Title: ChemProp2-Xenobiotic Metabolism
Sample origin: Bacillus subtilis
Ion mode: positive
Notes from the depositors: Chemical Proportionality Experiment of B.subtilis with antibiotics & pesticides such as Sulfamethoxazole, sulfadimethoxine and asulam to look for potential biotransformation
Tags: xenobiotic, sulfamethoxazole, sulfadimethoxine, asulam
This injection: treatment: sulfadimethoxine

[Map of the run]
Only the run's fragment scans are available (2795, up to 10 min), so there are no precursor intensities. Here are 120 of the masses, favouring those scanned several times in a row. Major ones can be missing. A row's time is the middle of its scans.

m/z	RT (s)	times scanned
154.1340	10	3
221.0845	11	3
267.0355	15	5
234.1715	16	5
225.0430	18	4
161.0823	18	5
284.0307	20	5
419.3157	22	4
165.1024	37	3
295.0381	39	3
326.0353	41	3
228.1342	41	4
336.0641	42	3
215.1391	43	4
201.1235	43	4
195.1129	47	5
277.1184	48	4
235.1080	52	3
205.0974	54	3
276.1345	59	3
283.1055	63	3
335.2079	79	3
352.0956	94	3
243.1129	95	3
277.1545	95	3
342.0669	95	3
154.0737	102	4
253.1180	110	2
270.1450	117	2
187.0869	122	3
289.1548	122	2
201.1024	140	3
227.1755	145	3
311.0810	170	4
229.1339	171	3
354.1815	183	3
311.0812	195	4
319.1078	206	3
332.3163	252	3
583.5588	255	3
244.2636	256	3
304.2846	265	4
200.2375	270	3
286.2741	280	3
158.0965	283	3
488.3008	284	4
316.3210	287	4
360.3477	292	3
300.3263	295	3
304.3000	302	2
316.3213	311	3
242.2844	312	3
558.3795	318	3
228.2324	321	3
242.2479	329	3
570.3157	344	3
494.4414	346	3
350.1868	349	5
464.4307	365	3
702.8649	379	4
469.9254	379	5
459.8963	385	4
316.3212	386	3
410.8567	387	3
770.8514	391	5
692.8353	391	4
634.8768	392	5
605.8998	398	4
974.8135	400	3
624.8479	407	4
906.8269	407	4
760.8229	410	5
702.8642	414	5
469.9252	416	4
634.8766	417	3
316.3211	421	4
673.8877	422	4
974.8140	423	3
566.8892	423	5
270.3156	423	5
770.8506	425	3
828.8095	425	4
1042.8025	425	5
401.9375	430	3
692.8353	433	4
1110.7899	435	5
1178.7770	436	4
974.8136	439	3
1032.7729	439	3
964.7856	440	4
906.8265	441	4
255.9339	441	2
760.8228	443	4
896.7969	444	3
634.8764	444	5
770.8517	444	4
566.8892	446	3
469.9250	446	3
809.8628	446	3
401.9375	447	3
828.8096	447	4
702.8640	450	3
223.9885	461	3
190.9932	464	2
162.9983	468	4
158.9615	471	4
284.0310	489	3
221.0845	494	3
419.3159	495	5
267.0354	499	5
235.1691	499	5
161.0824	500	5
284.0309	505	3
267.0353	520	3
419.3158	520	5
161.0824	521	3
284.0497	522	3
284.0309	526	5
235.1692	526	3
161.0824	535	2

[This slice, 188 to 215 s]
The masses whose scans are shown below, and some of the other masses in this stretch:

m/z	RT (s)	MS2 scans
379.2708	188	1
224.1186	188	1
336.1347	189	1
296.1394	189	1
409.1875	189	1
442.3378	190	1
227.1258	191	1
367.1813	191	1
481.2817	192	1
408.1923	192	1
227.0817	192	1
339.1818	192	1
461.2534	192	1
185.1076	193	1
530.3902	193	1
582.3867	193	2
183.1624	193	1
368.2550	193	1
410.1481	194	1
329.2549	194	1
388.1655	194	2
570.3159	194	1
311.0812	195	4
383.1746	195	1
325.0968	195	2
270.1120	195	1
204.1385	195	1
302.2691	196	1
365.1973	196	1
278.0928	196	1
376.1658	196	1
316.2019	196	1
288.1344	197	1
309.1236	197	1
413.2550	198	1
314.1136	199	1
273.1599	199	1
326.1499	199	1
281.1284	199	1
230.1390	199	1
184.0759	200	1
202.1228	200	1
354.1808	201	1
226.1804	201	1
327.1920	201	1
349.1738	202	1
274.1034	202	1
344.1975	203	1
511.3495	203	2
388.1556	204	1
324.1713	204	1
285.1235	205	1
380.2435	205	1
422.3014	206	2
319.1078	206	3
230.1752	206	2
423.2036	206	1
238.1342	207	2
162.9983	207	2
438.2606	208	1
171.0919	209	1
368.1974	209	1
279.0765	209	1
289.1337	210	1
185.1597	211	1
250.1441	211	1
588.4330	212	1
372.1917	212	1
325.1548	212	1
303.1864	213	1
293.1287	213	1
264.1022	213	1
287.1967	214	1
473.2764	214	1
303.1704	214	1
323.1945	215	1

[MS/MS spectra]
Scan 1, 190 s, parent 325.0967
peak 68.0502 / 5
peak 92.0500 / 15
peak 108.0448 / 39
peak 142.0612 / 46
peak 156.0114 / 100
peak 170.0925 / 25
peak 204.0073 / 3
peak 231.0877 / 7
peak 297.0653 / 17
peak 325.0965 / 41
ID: Level 3: related to the [M+H]+ ion of sulfacytine, CCn1ccc(NS(=O)(=O)c2ccc(N)cc2)nc1=O, with +CH2O (+30.0106 Da). (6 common, 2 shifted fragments) That gives C13H16N4O4S ([M+H]+). The formula is firmer than the structure.
Peak assignments:
325.0965: C13H17N4O4S+ (precursor)
170.0925: C7H12N3O2+
156.0114: C6H6NO2S+
142.0612: C5H8N3O2+
108.0448: C6H6NO+
92.0500: C6H6N+
68.0502: C4H6N+

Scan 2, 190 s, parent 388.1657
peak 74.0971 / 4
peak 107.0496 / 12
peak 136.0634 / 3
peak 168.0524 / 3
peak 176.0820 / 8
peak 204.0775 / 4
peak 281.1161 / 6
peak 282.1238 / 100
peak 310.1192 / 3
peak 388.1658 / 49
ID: Ion formula probably C23H22N3O3+.
Peak assignments:
388.1658: C23H22N3O3+ (precursor)
282.1238: C16H16N3O2+
204.0775: C10H10N3O2+
176.0820: C9H10N3O+
107.0496: C7H7O+
74.0971: C4H12N+

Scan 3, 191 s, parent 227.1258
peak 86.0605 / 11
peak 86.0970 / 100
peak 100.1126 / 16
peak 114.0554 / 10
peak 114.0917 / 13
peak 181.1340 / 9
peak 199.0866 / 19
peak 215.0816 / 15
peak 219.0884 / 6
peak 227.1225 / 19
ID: Small ions: 86.0970 C5H12N+. Often a marker: 86.0970 (leucine or isoleucine immonium); isomers are possible.

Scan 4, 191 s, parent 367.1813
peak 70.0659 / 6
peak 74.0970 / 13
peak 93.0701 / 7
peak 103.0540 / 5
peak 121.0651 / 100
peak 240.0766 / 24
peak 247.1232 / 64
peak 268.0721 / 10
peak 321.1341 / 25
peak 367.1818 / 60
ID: Small ions: 121.0651 C8H9O+, 93.0701 C7H9+, 74.0970 C4H12N+. Tentative formulas, best first: C25H23N2O+ 0.34.

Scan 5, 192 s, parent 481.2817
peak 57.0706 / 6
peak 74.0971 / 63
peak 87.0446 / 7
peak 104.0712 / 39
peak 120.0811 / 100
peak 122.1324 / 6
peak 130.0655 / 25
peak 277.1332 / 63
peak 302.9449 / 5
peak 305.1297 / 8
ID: Ion formula probably C27H37N4O4+.
Peak assignments:
305.1297: C19H17N2O2+
277.1332: C18H17N2O+
130.0655: C9H8N+
120.0811: C8H10N+
104.0712: C4H10NO2+
87.0446: C4H7O2+
74.0971: C4H12N+
57.0706: C4H9+

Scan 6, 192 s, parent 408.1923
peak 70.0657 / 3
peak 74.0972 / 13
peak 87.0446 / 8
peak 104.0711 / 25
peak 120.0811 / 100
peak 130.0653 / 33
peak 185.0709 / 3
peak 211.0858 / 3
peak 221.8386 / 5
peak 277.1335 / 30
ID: Likely formula C23H25N3O4 ([M+H]+, ion C23H26N3O4+). Class: Carboxylic acids and derivatives.
Peak assignments:
277.1335: C18H17N2O+
130.0653: C9H8N+
120.0811: C8H10N+
104.0711: C4H10NO2+
87.0446: C4H7O2+
74.0972: C4H12N+
Structure candidates for C23H25N3O4 [M+H]+, most likely first:
O=C(O)CCCNC(=O)C(Cc1ccccc1)NC(=O)Cc1c[nH]c2ccccc12 (in silico) 0.21
not listed 0.79

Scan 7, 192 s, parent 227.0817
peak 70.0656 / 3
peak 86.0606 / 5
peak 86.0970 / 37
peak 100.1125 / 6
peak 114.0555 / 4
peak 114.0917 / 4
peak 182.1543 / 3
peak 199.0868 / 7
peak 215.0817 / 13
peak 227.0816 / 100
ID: Ion formula probably C13H11N2O2+.

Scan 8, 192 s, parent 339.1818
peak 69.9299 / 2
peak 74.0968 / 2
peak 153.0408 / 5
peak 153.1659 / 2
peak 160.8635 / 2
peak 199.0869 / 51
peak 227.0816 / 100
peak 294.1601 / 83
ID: Likely formula C19H22N4O2 ([M+H]+, ion C19H23N4O2+). Class: Harmala alkaloids.
Peak assignments:
294.1601: C18H20N3O+ (CH3NO lost)
227.0816: C13H11N2O2+
199.0869: C12H11N2O+
153.0408: C5H5N4O2+
Structure candidates for C19H22N4O2 [M+H]+, most likely first:
Cc1nc(C(=O)NC(CC(C)C)C(N)=O)cc2c1[nH]c1ccccc12 (in silico) 0.07
CCC(C)C(NC(=O)c1cc2c([nH]c3ccccc32)c(C)n1)C(N)=O (in silico) 0.06
not listed 0.87

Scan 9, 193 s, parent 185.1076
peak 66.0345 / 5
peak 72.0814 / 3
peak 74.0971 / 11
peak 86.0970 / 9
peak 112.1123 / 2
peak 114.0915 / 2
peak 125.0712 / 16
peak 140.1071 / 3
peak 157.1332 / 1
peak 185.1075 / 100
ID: Likely formula C12H12N2 ([M+H]+, ion C12H13N2+).

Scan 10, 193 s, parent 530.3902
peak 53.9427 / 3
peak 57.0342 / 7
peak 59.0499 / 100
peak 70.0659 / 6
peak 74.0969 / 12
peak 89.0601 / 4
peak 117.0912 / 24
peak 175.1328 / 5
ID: Ion formula probably C25H56NO10+.
Peak assignments:
175.1328: C9H19O3+
117.0912: C6H13O2+
59.0499: C3H7O+
57.0342: C3H5O+
Structure candidates for C25H52O10 [M+NH4]+, most likely first:
CC(O)COC(C)COC(C)COC(C)COC(C)COC(C)COC(C)COC(C)COCO (in silico) 0.08
COCC(O)COC(C)COC(C)COC(C)COC(C)COC(C)COC(C)COC(C)CO 0.04
not listed 0.88

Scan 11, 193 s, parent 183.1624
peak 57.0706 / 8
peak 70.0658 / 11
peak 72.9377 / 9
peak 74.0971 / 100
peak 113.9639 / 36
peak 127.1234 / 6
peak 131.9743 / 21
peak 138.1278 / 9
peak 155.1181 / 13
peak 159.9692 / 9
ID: Small ions: 138.1278 C9H16N+, 127.1234 C7H15N2+.

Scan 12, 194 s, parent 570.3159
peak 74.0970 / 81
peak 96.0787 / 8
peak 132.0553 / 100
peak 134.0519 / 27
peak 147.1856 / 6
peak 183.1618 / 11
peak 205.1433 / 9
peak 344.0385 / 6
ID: Small ions: 74.0970 C4H12N+. Tentative formulas, best first: C27H50NNaO8P+ 0.43.

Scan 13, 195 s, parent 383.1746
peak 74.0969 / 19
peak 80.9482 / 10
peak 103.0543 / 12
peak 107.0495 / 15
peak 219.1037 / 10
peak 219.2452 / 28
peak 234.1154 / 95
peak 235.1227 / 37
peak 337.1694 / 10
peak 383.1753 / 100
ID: Likely formula C25H22N2O2 ([M+H]+, ion C25H23N2O2+).
Peak assignments:
383.1753: C25H23N2O2+ (precursor)
235.1227: C16H15N2+
234.1154: C16H14N2+•
219.1037: C16H13N+•
107.0495: C7H7O+
103.0543: C8H7+
74.0969: C4H12N+

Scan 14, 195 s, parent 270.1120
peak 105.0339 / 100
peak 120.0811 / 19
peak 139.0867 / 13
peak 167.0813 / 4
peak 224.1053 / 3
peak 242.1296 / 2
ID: [M+H]+ of C16H15NO3, probably N-Benzoyl-l-phenylalanine, O=C(NC(Cc1ccccc1)C(=O)O)c1ccccc1.
Peak assignments:
120.0811: C8H10N+ phenylalanine immonium
105.0339: C7H5O+ benzoyl
Structure candidates for C16H15NO3 [M+H]+, most likely first:
N-Benzoyl-l-phenylalanine, O=C(NC(Cc1ccccc1)C(=O)O)c1ccccc1 0.87
not listed 0.13

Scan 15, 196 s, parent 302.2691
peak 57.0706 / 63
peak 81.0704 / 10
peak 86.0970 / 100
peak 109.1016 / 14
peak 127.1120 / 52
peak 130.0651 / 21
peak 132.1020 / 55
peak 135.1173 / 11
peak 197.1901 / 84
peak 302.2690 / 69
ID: Composition C17H36NO3+; not identified further.
Peak assignments:
302.2690: C17H36NO3+ (precursor)
197.1901: C13H25O+
135.1173: C10H15+
132.1020: C6H14NO2+
127.1120: C8H15O+
109.1016: C8H13+
86.0970: C5H12N+
81.0704: C6H9+
57.0706: C4H9+

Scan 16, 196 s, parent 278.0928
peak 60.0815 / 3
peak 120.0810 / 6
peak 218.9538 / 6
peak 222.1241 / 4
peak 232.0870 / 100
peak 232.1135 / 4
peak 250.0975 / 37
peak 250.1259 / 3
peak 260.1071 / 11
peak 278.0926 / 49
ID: Composition C16H12N3O2+; not identified further.
Peak assignments:
278.0926: C16H12N3O2+ (precursor)
250.0975: C15H12N3O+ (CO lost)
232.0870: C15H10N3+ (CH2O2 lost)
Structure candidates for C16H11N3O2 [M+H]+, most likely first:
2-indolo[3,2-b]quinoxalin-6-ylacetic acid, O=C(O)Cn1c2ccccc2c2nc3ccccc3nc21 0.18
2,6-dipyridin-2-ylpyridine-4-carboxylic acid, O=C(O)c1cc(-c2ccccn2)nc(-c2ccccn2)c1 0.11
Indirubin-3'-monoxime, O=Nc1c(-c2c(O)[nH]c3ccccc23)[nH]c2ccccc12 0.03
not listed 0.68

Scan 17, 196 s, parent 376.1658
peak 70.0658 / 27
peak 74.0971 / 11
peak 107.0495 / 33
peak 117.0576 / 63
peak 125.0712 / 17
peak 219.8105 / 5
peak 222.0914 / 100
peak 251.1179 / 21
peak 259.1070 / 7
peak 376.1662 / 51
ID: Likely formula C22H21N3O3 ([M+H]+, ion C22H22N3O3+). Class: Carboxylic acids and derivatives.
Peak assignments:
376.1662: C22H22N3O3+ (precursor)
251.1179: C16H15N2O+
222.0914: C15H12NO+
125.0712: C6H9N2O+
117.0576: C8H7N+•
107.0495: C7H7O+
74.0971: C4H12N+
70.0658: C4H8N+

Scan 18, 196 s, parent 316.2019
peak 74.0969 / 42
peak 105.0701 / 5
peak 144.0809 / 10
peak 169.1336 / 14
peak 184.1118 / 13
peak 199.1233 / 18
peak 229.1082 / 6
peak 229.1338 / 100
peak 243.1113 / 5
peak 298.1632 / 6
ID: Tentative formulas, best first: C18H26N3O2+ 0.61. If right, neutral C18H25N3O2, [M+H]+. Assuming C18H26N3O2+: assigned ions: 229.1338 C14H17N2O+, 199.1233 C13H15N2+, 184.1118 C13H14N+, 169.1336 C9H17N2O+, 144.0809 C10H10N+, 105.0701 C8H9+, 74.0969 C4H12N+.

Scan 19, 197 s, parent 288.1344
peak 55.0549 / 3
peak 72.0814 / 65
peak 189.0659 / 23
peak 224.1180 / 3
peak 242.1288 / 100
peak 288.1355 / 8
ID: Composition C15H18N3O3+; not identified further. Class: Carboxylic acids and derivatives.
Peak assignments:
288.1355: C15H18N3O3+ (precursor)
242.1288: C14H16N3O+ (CH2O2 lost)
189.0659: C10H9N2O2+ (C5H9NO lost)
72.0814: C4H10N+

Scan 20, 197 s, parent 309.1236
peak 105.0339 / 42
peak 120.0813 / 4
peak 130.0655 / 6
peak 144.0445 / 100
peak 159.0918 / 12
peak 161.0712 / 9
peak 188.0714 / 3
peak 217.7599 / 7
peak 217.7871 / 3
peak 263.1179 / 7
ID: Likely formula C18H16N2O3 ([M+H]+, ion C18H17N2O3+).
Peak assignments:
263.1179: C17H15N2O+ (CH2O2 lost)
161.0712: C9H9N2O+
159.0918: C10H11N2+
144.0445: C9H6NO+
130.0655: C9H8N+
120.0813: C8H10N+
105.0339: C7H5O+
Structure candidates for C18H16N2O3 [M+H]+, most likely first:
N-Benzoyl-L-Tryptophan, O=C(NC(Cc1c[nH]c2ccccc12)C(=O)O)c1ccccc1 0.10
2-(1H-indole-2-carbonylamino)-3-phenylpropanoic acid, O=C(NC(Cc1ccccc1)C(=O)O)c1cc2ccccc2[nH]1 0.05
not listed 0.85

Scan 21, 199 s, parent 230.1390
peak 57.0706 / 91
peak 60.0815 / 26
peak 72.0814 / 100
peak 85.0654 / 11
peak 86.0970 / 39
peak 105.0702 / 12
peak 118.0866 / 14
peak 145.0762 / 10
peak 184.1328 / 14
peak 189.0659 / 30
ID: Likely formula C11H19NO4 ([M+H]+, ion C11H20NO4+).
Peak assignments:
184.1328: C10H18NO2+ (CH2O2 lost)
118.0866: C5H12NO2+
105.0702: C8H9+
86.0970: C5H12N+
85.0654: C5H9O+
72.0814: C4H10N+
60.0815: C3H10N+
57.0706: C4H9+
Structure candidates for C11H19NO4 [M+H]+, most likely first:
CCC(C)C(=O)C(=O)NC(C(=O)O)C(C)C (in silico) 0.13
3-methyl-2-[(4-methyl-2-oxopentanoyl)amino]butanoic acid, CC(C)CC(=O)C(=O)NC(C(=O)O)C(C)C (in silico) 0.06
not listed 0.81

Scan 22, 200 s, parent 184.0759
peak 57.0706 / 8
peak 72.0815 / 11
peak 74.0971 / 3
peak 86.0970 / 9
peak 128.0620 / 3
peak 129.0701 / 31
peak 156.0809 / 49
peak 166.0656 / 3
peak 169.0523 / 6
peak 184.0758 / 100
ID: Composition C12H10NO+; not identified further.
Peak assignments:
184.0758: C12H10NO+ (precursor)
169.0523: C11H7NO+•
166.0656: C12H8N+ (H2O lost)
156.0809: C11H10N+ (CO lost)
129.0701: C10H9+ (C2HNO lost)

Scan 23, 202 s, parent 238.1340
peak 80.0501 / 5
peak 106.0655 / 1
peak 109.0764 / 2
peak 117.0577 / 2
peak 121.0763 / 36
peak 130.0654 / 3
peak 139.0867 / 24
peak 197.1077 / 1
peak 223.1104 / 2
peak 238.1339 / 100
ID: Likely formula C15H15N3 ([M+H]+, ion C15H16N3+). Class: Indoles and derivatives.
Peak assignments:
238.1339: C15H16N3+ (precursor)
130.0654: C9H8N+
121.0763: C7H9N2+
109.0764: C6H9N2+
80.0501: C5H6N+
Structure candidates for C15H15N3 [M+H]+, most likely first:
Cc1cnc(Cc2c[nH]c3ccccc23)c(C)n1 (in silico) 0.08
Cc1cnc(C)c(Cc2c[nH]c3ccccc23)n1 (in silico) 0.07
not listed 0.85

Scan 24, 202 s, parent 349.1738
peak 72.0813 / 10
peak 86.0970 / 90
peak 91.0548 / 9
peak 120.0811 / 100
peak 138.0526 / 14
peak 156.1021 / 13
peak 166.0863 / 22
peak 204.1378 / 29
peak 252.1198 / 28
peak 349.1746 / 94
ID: Likely formula C16H26N2O5 ([M+Na]+, ion C16H26N2NaO5+). Class: Carboxylic acids and derivatives. Another ion of the same compound would help confirm this.
Peak assignments:
349.1746: C16H26N2NaO5+ (precursor)
204.1378: C13H18NO+
166.0863: C9H12NO2+
156.1021: C8H14NO2+
138.0526: C5H9NNaO2+
120.0811: C8H10N+
91.0548: C7H7+
86.0970: C5H12N+
72.0813: C4H10N+

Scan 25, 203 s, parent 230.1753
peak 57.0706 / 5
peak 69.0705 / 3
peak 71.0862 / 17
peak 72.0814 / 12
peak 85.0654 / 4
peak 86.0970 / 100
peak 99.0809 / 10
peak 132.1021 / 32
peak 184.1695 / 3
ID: Likely formula C12H23NO3 ([M+H]+, ion C12H24NO3+).
Peak assignments:
132.1021: C6H14NO2+ (C6H10O lost)
99.0809: C6H11O+
86.0970: C5H12N+
72.0814: C4H10N+
71.0862: C5H11+
57.0706: C4H9+

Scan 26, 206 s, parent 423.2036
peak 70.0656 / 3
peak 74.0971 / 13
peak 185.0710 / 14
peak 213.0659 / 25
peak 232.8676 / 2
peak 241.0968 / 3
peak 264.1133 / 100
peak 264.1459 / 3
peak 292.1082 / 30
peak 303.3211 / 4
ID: Likely formula C23H26N4O4 ([M+H]+, ion C23H27N4O4+).
Peak assignments:
292.1082: C17H14N3O2+
264.1133: C16H14N3O+
213.0659: C12H9N2O2+
185.0710: C11H9N2O+
74.0971: C4H12N+

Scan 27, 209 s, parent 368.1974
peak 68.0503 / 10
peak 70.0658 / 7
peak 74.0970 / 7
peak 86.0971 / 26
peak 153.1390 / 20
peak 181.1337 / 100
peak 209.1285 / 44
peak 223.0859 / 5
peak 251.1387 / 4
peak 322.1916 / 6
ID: Composition C21H26N3O3+; not identified further.
Peak assignments:
322.1916: C20H24N3O+ (CH2O2 lost)
251.1387: C13H19N2O3+
209.1285: C11H17N2O2+
181.1337: C10H17N2O+
153.1390: C9H17N2+
86.0971: C5H12N+
74.0970: C4H12N+
70.0658: C4H8N+
68.0503: C4H6N+

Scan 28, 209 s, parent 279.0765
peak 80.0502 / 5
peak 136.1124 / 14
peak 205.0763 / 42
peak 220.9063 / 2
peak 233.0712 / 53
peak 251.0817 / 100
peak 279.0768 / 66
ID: Likely formula C16H10N2O3 ([M+H]+, ion C16H11N2O3+).
Peak assignments:
279.0768: C16H11N2O3+ (precursor)
251.0817: C15H11N2O2+ (CO lost)
233.0712: C15H9N2O+ (CH2O2 lost)
205.0763: C14H9N2+ (C2H2O3 lost)
Structure candidates for C16H10N2O3 [M+H]+, most likely first:
1-(furan-3-yl)-9H-pyrido[3,4-b]indole-3-carboxylic acid, O=C(O)c1cc2c([nH]c3ccccc32)c(-c2ccoc2)n1 0.24
Dehydroxymethylflazine, O=C(O)c1cc2c([nH]c3ccccc32)c(-c2ccco2)n1 0.23
O=C(O)C(=O)c1c[nH]c2c1ccc1c3ccccc3[nH]c12 0.04
11-oxo-5,10-dihydroindolo[3,2-b]quinoline-9-carboxylic acid, O=C(O)c1cccc2c1[nH]c1c(=O)c3ccccc3[nH]c12 0.03
not listed 0.46

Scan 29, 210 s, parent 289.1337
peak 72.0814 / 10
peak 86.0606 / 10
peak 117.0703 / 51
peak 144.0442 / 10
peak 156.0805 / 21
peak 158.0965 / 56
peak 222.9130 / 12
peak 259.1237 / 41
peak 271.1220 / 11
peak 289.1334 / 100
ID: Composition C19H17N2O+; not identified further.
Peak assignments:
289.1334: C19H17N2O+ (precursor)
259.1237: C18H15N2+ (CH2O lost)
158.0965: C11H12N+
156.0805: C11H10N+
144.0442: C9H6NO+
117.0703: C9H9+
86.0606: C4H8NO+

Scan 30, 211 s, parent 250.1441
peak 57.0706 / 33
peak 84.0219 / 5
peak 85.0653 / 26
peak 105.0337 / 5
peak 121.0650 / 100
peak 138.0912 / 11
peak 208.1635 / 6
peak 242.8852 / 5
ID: Composition C14H20NO3+; not identified further.
Peak assignments:
138.0912: C8H12NO+
121.0650: C8H9O+
105.0337: C7H5O+
85.0653: C5H9O+
57.0706: C4H9+

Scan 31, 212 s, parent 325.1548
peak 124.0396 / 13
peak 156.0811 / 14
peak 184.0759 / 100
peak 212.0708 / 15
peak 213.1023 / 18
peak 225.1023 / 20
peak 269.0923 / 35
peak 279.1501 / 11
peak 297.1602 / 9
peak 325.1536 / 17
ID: Level 4: C19H20N2O3 | [M+H]+.
Peak assignments:
325.1536: C19H21N2O3+ (precursor)
297.1602: C18H21N2O2+ (CO lost)
279.1501: C18H19N2O+ (CH2O2 lost)
269.0923: C15H13N2O3+ (C4H8 lost)
225.1023: C14H13N2O+
213.1023: C13H13N2O+
212.0708: C13H10NO2+
184.0759: C12H10NO+
156.0811: C11H10N+
124.0396: C6H6NO2+

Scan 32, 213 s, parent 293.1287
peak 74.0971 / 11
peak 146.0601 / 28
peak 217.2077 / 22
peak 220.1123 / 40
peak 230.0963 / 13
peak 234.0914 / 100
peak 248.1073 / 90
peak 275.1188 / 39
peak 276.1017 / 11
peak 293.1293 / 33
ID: Likely formula C18H16N2O2 ([M+H]+, ion C18H17N2O2+).
Peak assignments:
293.1293: C18H17N2O2+ (precursor)
276.1017: C18H14NO2+ (NH3 lost)
275.1188: C18H15N2O+ (H2O lost)
248.1073: C17H14NO+ (CH3NO lost)
234.0914: C16H12NO+ (C2H5NO lost)
230.0963: C17H12N+ (CH5NO2 lost)
220.1123: C16H14N+ (C2H3NO2 lost)
146.0601: C9H8NO+

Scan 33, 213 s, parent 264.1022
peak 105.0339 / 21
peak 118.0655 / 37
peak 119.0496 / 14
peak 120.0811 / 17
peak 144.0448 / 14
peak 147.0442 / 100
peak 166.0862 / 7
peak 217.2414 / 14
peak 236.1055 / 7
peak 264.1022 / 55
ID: Likely formula C17H13NO2 ([M+H]+, ion C17H14NO2+).
Peak assignments:
264.1022: C17H14NO2+ (precursor)
147.0442: C9H7O2+
144.0448: C9H6NO+
119.0496: C8H7O+
118.0655: C8H8N+
105.0339: C7H5O+
Structure candidates for C17H13NO2 [M+H]+, most likely first:
1-(1H-indol-3-yl)-3-phenylpropane-1,2-dione, O=C(Cc1ccccc1)C(=O)c1c[nH]c2ccccc12 0.14
C#Cc1ccccc1NC(=O)C=Cc1ccc(O)cc1 (in silico) 0.09
3-(4-hydroxyphenyl)-1-(1H-indol-3-yl)prop-2-en-1-one, O=C(C=Cc1ccc(O)cc1)c1c[nH]c2ccccc12 0.09
3-(4-hydroxyphenyl)-1-(1H-indol-2-yl)prop-2-en-1-one, O=C(C=Cc1ccc(O)cc1)c1cc2ccccc2[nH]1 0.05
not listed 0.63

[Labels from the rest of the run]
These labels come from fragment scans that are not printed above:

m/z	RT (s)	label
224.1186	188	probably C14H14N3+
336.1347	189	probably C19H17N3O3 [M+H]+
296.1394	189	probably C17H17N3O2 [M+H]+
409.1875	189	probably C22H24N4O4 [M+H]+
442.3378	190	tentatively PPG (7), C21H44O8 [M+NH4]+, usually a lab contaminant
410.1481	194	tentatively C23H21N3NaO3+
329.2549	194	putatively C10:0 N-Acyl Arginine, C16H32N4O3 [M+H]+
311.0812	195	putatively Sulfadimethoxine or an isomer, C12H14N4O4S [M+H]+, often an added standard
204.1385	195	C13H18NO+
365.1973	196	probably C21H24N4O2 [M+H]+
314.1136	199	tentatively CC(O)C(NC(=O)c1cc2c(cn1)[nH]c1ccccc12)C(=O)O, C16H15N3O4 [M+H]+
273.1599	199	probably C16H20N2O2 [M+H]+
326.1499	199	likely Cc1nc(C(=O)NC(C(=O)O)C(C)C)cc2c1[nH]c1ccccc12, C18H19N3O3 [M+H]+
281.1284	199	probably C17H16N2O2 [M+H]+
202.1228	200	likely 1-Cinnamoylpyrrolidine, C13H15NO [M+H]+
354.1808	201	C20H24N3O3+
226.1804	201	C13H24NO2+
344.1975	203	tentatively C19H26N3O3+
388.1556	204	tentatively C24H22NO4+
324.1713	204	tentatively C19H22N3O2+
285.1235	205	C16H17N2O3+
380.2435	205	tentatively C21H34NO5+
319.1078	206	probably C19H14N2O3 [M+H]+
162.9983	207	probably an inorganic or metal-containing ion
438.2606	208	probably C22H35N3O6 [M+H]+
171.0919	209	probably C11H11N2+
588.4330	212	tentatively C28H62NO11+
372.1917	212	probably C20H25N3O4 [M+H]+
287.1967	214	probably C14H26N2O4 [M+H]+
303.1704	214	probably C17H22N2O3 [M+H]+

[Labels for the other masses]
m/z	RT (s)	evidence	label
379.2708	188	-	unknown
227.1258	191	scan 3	unknown
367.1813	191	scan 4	unknown
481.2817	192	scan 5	tentatively C27H37N4O4+
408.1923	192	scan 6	probably C23H25N3O4 [M+H]+
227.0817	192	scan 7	tentatively C13H11N2O2+
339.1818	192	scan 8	probably C19H22N4O2 [M+H]+
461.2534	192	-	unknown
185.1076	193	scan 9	probably C12H12N2 [M+H]+
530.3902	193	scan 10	tentatively C25H56NO10+
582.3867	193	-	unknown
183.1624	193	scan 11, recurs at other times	unknown (perhaps background, or a peak's tail)
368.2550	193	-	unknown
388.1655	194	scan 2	tentatively C23H22N3O3+
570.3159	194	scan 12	unknown
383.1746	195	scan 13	probably C25H22N2O2 [M+H]+
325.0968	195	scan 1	probably C13H16N4O4S [M+H]+
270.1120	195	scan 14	likely N-Benzoyl-l-phenylalanine, C16H15NO3 [M+H]+
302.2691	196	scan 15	C17H36NO3+
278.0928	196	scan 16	C16H12N3O2+
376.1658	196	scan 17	probably C22H21N3O3 [M+H]+
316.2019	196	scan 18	unknown
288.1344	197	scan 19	C15H18N3O3+
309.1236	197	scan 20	probably C18H16N2O3 [M+H]+
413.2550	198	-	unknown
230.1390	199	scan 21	probably C11H19NO4 [M+H]+
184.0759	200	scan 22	C12H10NO+
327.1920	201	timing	probably [M+H]+ of the molecule that gives 349.1738 (C16H26N2O5)
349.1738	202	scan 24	probably C16H26N2O5 [M+Na]+
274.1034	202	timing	probably [M+2Na-H]+ of the molecule that gives 230.1390 (C11H19NO4)
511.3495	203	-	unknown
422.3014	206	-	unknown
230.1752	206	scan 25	probably C12H23NO3 [M+H]+
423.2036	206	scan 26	probably C23H26N4O4 [M+H]+
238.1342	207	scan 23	probably C15H15N3 [M+H]+
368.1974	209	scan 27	C21H26N3O3+
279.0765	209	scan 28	probably C16H10N2O3 [M+H]+
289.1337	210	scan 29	C19H17N2O+
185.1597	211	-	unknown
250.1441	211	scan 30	C14H20NO3+
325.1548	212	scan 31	probably C19H20N2O3 [M+H]+
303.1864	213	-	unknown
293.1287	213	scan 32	probably C18H16N2O2 [M+H]+
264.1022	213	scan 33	probably C17H13NO2 [M+H]+
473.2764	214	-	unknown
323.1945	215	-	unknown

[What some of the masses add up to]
- At 199 s, 2 masses probably come from one molecule, C11H19NO4: 230.1390 [M+H]+ and 274.1034 [M+2Na-H]+.
- At 202 s, 2 masses probably come from one molecule, C16H26N2O5: 349.1738 [M+Na]+ and 327.1920 [M+H]+.